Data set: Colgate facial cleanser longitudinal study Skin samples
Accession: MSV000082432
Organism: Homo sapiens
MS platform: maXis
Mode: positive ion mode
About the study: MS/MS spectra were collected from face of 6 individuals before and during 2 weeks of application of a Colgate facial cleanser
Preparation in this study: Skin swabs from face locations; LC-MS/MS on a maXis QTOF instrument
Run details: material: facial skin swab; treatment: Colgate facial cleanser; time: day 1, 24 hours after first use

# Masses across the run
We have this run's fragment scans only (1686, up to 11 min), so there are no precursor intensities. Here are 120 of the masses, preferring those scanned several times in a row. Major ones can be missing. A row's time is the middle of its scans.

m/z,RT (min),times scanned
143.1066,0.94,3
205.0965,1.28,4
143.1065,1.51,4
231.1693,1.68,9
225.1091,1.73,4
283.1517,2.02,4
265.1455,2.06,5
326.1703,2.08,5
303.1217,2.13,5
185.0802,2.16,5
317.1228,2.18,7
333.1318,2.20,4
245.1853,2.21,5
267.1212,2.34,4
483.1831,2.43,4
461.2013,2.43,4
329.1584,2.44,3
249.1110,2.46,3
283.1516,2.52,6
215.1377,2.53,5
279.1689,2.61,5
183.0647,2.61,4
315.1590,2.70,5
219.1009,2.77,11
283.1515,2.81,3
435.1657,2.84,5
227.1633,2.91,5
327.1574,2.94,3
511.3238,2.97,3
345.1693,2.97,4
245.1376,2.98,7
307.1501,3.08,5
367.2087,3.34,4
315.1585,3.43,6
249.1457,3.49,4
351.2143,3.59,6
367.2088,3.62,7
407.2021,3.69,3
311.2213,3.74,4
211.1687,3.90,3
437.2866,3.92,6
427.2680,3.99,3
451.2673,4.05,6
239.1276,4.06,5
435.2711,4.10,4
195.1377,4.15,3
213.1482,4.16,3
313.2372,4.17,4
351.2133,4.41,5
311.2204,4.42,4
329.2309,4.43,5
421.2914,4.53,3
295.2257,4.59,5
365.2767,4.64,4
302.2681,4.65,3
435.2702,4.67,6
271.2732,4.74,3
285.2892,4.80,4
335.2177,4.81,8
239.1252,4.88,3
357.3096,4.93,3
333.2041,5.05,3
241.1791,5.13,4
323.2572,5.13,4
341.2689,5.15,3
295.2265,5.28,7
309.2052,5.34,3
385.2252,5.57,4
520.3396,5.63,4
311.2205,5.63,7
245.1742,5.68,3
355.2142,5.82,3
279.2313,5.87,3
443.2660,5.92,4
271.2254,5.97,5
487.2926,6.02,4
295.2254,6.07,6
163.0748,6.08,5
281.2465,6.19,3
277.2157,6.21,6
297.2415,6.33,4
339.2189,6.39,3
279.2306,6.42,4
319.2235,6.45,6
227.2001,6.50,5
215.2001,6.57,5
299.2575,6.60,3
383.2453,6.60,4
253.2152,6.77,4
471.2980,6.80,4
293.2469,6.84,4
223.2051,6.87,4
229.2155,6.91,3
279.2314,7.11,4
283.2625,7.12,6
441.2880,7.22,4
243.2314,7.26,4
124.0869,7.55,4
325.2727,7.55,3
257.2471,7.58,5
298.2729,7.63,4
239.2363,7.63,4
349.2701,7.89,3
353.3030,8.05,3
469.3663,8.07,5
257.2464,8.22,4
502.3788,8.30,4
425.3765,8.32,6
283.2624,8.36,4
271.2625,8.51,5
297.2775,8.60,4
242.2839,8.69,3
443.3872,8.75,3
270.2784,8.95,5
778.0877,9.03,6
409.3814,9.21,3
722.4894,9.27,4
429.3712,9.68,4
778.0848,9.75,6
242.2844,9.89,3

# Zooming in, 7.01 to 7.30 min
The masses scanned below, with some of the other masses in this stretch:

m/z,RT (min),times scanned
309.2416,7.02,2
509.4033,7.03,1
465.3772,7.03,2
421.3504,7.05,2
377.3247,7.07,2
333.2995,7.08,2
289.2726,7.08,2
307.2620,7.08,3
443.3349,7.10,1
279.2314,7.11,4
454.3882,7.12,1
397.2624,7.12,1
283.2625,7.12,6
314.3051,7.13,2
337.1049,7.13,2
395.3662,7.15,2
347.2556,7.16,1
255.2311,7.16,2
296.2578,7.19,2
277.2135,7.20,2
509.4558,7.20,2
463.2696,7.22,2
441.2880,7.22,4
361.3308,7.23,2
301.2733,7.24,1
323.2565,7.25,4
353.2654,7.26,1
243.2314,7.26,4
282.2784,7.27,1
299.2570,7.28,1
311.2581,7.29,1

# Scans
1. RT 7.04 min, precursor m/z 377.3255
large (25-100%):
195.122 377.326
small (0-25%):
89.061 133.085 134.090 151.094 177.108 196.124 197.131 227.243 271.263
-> Tentatively 2-[2-[2-(2-tridecoxyethoxy)ethoxy]ethoxy]ethanol, CCCCCCCCCCCCCOCCOCCOCCOCCO or a related isomer (C21H44O5, [M+H]+). Class: Organooxygen compounds.
Annotated peaks: 195.122 = C8H19O5+; 271.263 = C17H35O2+; 377.326 = C21H45O5+ (precursor)

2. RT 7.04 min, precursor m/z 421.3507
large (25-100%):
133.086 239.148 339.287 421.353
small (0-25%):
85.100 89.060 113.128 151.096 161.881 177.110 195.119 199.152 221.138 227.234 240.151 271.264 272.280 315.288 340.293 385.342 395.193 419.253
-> C23H49O6+; most likely C23H48O6 as [M+H]+. No structure assigned. Class: Organooxygen compounds.
Possible structures for C23H48O6 [M+H]+ (probability): 0.23 2-[2-[2-[2-(2-tridecoxyethoxy)ethoxy]ethoxy]ethoxy]ethanol, CCCCCCCCCCCCCOCCOCCOCCOCCOCCO; 0.08 CC(C)CCCCCCCCCCOCCOCCOCCOCCOCCO; 0.69 other
Annotated peaks: 85.100 = C6H13+; 151.096 = C6H15O4+; 239.148 = C10H23O6+; 271.264 = C17H35O2+; 315.288 = C19H39O3+; 339.287 = C21H39O3+; 421.353 = C23H49O6+ (precursor)

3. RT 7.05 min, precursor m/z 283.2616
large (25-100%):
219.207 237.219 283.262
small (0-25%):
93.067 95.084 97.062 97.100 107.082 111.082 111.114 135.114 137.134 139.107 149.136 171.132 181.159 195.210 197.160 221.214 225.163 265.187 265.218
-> The ion is C18H35O2+. This scan alone may not settle the call. Much of the strong signal is not assigned to this ion.

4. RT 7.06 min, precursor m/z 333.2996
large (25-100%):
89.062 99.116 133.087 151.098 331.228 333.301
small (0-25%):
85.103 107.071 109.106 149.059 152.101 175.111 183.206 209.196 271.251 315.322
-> The ion is C19H41O4+. This scan alone may not settle the call. Much of the strong signal is not assigned to this ion.

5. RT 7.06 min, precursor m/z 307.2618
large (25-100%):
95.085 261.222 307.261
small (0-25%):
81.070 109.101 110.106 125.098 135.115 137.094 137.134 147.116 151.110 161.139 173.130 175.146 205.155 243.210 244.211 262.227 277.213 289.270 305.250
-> Probably FA 18:3 ethyl ester, C20H34O2, as [M+H]+.
Annotated peaks: 81.070 = C6H9+; 95.085 = C7H11+; 109.101 = C8H13+; 135.115 = C10H15+; 147.116 = C11H15+; 151.110 = C10H15O+; 243.210 = C18H27+; 261.222 = C18H29O+ loss of C2H6O; 307.261 = C20H35O2+ (precursor)

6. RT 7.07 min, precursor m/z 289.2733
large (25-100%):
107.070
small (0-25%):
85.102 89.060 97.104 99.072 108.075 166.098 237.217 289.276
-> C17H37O3+; most likely C17H36O3 as [M+H]+. No structure assigned. This scan alone may not settle the call.
Possible structures for C17H36O3 [M+H]+ (probability): 0.10 2-(2-tridecoxyethoxy)ethanol, CCCCCCCCCCCCCOCCOCCO; 0.90 other
Annotated peaks: 85.102 = C6H13+; 107.070 = C4H11O3+; 289.276 = C17H37O3+ (precursor)

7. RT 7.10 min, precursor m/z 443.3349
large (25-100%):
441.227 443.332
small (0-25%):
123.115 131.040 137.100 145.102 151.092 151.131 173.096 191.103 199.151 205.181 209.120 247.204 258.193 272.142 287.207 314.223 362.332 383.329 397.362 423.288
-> Appears at about the same time as scan 2, and the two masses fit one molecule, C23H48O6, as [M+H]+ there and [M+Na]+ here. That would make the ion C23H48NaO6+.

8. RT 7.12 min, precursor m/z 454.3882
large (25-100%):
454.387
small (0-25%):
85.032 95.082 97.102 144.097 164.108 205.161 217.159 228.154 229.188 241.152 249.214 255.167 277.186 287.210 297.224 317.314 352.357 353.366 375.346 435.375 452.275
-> Ion formula probably C27H52NO4+. This scan alone may not settle the call.

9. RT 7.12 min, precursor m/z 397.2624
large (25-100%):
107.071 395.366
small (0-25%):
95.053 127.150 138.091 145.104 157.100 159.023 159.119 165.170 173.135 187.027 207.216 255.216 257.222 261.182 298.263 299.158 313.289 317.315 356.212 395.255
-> Ion formula probably C19H41O6S+. This scan alone may not settle the call.

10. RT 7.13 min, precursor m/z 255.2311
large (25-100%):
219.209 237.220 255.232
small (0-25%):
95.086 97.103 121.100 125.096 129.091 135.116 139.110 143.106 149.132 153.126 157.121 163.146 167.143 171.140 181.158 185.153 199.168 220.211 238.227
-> Probably FA 16:1, C16H30O2, as [M+H]+.
Annotated peaks: 95.086 = C7H11+; 121.100 = C9H13+; 125.096 = C8H13O+; 129.091 = C7H13O2+; 135.116 = C10H15+; 143.106 = C8H15O2+; 157.121 = C9H17O2+ loss of C7H14; 167.143 = C11H19O+ loss of C5H12O; 181.158 = C12H21O+ loss of C4H10O; 185.153 = C11H21O2+ loss of C5H10; 199.168 = C12H23O2+ loss of C4H8; 219.209 = C16H27+ loss of 2 H2O; 237.220 = C16H29O+ loss of H2O; 255.232 = C16H31O2+ (precursor)

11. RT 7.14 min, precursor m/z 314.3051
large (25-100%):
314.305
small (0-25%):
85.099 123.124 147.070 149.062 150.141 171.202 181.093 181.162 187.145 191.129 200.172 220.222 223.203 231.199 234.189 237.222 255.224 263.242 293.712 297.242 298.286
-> Ion formula probably C19H40NO2+.

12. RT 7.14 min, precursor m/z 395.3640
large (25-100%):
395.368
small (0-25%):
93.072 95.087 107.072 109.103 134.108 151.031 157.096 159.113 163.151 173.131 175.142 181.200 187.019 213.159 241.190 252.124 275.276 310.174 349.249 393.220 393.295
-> Ion formula probably C29H47+. This scan alone may not settle the call.

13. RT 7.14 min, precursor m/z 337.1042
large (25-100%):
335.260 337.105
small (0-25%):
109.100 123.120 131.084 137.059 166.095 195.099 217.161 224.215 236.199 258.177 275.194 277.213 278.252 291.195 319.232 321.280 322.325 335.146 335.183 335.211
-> The ion is C18H18NaO5+. This ion alone may not settle the call.

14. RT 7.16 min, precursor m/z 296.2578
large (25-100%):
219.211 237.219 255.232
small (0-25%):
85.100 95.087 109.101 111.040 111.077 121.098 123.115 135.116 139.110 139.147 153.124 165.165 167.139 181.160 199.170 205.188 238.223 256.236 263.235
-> The ion is C18H34NO2+. This ion alone may not settle the call.
Annotated peaks: 109.101 = C8H13+; 135.116 = C10H15+; 139.110 = C9H15O+; 139.147 = C10H19+; 181.160 = C12H21O+; 199.170 = C12H23O2+ loss of C6H11N; 219.211 = C16H27+ loss of C2H7NO2; 237.219 = C16H29O+ loss of C2H5NO; 255.232 = C16H31O2+ loss of C2H3N

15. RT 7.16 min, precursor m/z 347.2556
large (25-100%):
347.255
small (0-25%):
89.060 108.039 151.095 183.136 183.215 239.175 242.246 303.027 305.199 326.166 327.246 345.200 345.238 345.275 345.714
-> The ion is C20H36NaO3+. This ion alone may not settle the call.

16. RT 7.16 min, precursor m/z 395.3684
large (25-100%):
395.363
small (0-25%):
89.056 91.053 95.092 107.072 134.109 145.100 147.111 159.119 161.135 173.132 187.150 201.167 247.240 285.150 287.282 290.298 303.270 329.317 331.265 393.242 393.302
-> Ion formula probably C29H47+. This scan alone may not settle the call.

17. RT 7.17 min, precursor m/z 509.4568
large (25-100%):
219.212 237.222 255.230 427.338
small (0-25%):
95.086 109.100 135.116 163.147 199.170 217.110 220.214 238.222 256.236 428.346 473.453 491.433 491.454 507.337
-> The ion is C32H61O4+.
Annotated peaks: 95.086 = C7H11+; 109.100 = C8H13+; 135.116 = C10H15+; 163.147 = C12H19+; 199.170 = C12H23O2+; 219.212 = C16H27+; 237.222 = C16H29O+; 255.230 = C16H31O2+

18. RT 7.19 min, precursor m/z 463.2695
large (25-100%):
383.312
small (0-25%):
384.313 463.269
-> [M+Na]+ of C21H44O7S; probably 2-[2-(2-pentadecoxyethoxy)ethoxy]ethyl hydrogen sulfate, CCCCCCCCCCCCCCCOCCOCCOCCOS(=O)(=O)O or a near isomer. Class: Organic sulfuric acids and derivatives.
Annotated peaks: 383.312 = C21H44NaO4+ loss of SO3; 463.269 = C21H44NaO7S+ (precursor)

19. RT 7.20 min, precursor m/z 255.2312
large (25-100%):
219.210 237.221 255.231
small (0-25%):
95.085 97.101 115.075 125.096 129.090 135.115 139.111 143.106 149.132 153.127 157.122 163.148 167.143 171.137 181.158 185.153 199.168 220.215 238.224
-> The ion is C16H31O2+.
Annotated peaks: 95.085 = C7H11+; 97.101 = C7H13+; 115.075 = C6H11O2+; 125.096 = C8H13O+; 129.090 = C7H13O2+; 135.115 = C10H15+; 139.111 = C9H15O+; 143.106 = C8H15O2+; 153.127 = C10H17O+; 157.122 = C9H17O2+ loss of C7H14; 167.143 = C11H19O+ loss of C5H12O; 171.137 = C10H19O2+ loss of C6H12; 181.158 = C12H21O+ loss of C4H10O; 185.153 = C11H21O2+ loss of C5H10; 199.168 = C12H23O2+ loss of C4H8; 219.210 = C16H27+ loss of 2 H2O; 237.221 = C16H29O+ loss of H2O; 255.231 = C16H31O2+ (precursor)

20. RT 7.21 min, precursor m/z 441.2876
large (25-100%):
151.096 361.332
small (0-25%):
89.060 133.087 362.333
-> Appears at about the same time as scan 18, and the two masses fit one molecule, C21H44O7S, as [M+Na]+ there and [M+H]+ here. Tentatively 2-[2-(2-pentadecoxyethoxy)ethoxy]ethyl hydrogen sulfate, CCCCCCCCCCCCCCCOCCOCCOCCOS(=O)(=O)O or a related isomer (C21H44O7S, [M+H]+). Class: Organic sulfuric acids and derivatives.
Annotated peaks: 89.060 = C4H9O2+; 133.087 = C6H13O3+; 151.096 = C6H15O4+; 361.332 = C21H45O4+ loss of SO3

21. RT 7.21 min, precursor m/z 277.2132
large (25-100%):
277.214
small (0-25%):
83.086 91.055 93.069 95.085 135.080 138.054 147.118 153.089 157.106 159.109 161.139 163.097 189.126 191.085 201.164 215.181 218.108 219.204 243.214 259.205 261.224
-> Ion formula probably C18H29O2+. This scan alone may not settle the call.

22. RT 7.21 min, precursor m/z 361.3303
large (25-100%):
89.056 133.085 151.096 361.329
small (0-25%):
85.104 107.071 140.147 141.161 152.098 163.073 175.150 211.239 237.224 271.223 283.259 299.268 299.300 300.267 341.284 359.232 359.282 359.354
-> C21H45O4+; most likely C21H44O4 as [M+H]+. No structure assigned. This scan alone may not settle the call.
Possible structures for C21H44O4 [M+H]+ (probability): 0.39 2-[2-(2-pentadecoxyethoxy)ethoxy]ethanol, CCCCCCCCCCCCCCCOCCOCCOCCO; 0.03 1-[2-[2-(2-heptoxyethoxy)ethoxy]ethoxy]octane, CCCCCCCCOCCOCCOCCOCCCCCCC; 0.58 other
Annotated peaks: 107.071 = C4H11O3+; 151.096 = C6H15O4+; 361.329 = C21H45O4+ (precursor)

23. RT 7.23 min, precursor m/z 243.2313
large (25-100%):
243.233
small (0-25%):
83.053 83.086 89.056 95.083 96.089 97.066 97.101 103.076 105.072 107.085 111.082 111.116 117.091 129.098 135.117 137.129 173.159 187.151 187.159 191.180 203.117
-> The ion is C15H31O2+.

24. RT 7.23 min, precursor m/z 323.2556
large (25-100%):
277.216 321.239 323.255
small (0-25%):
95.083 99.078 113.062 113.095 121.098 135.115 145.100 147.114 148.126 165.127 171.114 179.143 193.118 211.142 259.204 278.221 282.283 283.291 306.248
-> Tentatively the lipid FA 20:3;O (C20H34O3, [M+H]+). This scan alone may not settle the call.
Annotated peaks: 145.100 = C11H13+; 165.127 = C11H17O+; 179.143 = C12H19O+; 259.204 = C18H27O+; 277.216 = C18H29O2+ loss of C2H6O; 323.255 = C20H35O3+ (precursor)

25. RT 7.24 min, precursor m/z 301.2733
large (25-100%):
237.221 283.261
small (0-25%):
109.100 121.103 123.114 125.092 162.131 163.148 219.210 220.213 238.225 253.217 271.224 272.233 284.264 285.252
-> C18H37O3+; most likely C18H36O3 as [M+H]+. No structure assigned. Class: Fatty Acyls.
Possible structures for C18H36O3 [M+H]+ (probability): 0.06 ethyl 16-hydroxyhexadecanoate, CCOC(=O)CCCCCCCCCCCCCCCO; 0.05 ethyl 3-hydroxyhexadecanoate, CCCCCCCCCCCCCC(O)CC(=O)OCC; 0.89 other
Annotated peaks: 109.100 = C8H13+; 163.148 = C12H19+; 219.210 = C16H27+; 237.221 = C16H29O+; 253.217 = C16H29O2+; 283.261 = C18H35O2+ loss of H2O

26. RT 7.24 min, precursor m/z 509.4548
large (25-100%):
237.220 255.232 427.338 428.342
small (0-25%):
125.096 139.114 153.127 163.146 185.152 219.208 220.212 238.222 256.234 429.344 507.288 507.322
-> Ion formula probably C32H61O4+. This ion alone may not settle the call. Much of the strong signal is not assigned to this ion.

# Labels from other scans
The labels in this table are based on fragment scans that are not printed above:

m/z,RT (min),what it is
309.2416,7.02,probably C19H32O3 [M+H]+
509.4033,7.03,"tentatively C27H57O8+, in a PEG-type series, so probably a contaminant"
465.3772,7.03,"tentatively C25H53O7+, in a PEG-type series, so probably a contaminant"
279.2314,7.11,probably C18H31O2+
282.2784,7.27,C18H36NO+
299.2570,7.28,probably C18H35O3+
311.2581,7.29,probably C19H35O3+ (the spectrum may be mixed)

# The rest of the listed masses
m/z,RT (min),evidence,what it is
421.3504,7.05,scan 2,"probably C23H48O6 [M+H]+, in a PEG-type series, so probably a contaminant"
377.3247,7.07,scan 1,"tentatively 2-[2-[2-(2-tridecoxyethoxy)ethoxy]ethoxy]ethanol or an isomer, C21H44O5 [M+H]+, usually a lab contaminant"
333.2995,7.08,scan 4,"probably C19H41O4+ (the spectrum may be mixed), in a PEG-type series, so probably a contaminant"
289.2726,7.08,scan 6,"probably C17H36O3 [M+H]+, in a PEG-type series, so probably a contaminant"
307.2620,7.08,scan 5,"likely FA 18:3 ethyl ester, C20H34O2 [M+H]+"
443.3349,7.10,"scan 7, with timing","probably [M+Na]+ of the molecule that gives 421.3504 (C23H48O6), in a PEG-type series, so probably a contaminant"
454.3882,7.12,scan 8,tentatively C27H52NO4+
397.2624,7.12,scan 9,tentatively C19H41O6S+
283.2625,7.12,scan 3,probably C18H35O2+ (the spectrum may be mixed)
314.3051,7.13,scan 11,tentatively C19H40NO2+
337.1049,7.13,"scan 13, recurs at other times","probably C18H18NaO5+ (perhaps background, or a peak's tail)"
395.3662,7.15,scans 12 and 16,tentatively C29H47+
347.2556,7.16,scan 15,probably C20H36NaO3+
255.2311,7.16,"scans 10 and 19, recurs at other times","likely FA 16:1, C16H30O2 [M+H]+ (perhaps background, or a peak's tail)"
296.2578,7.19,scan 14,probably C18H34NO2+
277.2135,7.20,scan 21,tentatively C18H29O2+
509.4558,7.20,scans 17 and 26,C32H61O4+
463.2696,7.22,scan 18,"likely 2-[2-(2-pentadecoxyethoxy)ethoxy]ethyl hydrogen sulfate or an isomer, C21H44O7S [M+Na]+, usually a lab contaminant"
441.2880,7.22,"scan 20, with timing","probably [M+H]+ of the molecule that gives 463.2696 (C21H44O7S), usually a lab contaminant"
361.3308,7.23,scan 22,probably C21H44O4 [M+H]+
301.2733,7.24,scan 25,probably C18H36O3 [M+H]+
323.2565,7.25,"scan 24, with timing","tentatively FA 20:3;O, C20H34O3 [M+H]+, though it may just be [M+Na]+ of the molecule that gives 301.2733 (C18H36O3)"
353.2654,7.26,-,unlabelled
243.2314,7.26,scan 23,probably C15H31O2+

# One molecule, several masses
- At 7.05 min, 2 masses probably come from one molecule, C23H48O6, in a PEG-type series, so probably a contaminant: 421.3504 [M+H]+ and 443.3349 [M+Na]+.
- At 7.22 min, 2 masses probably come from one molecule, likely 2-[2-(2-pentadecoxyethoxy)ethoxy]ethyl hydrogen sulfate or an isomer (C21H44O7S), usually a lab contaminant: 463.2696 [M+Na]+ and 441.2880 [M+H]+.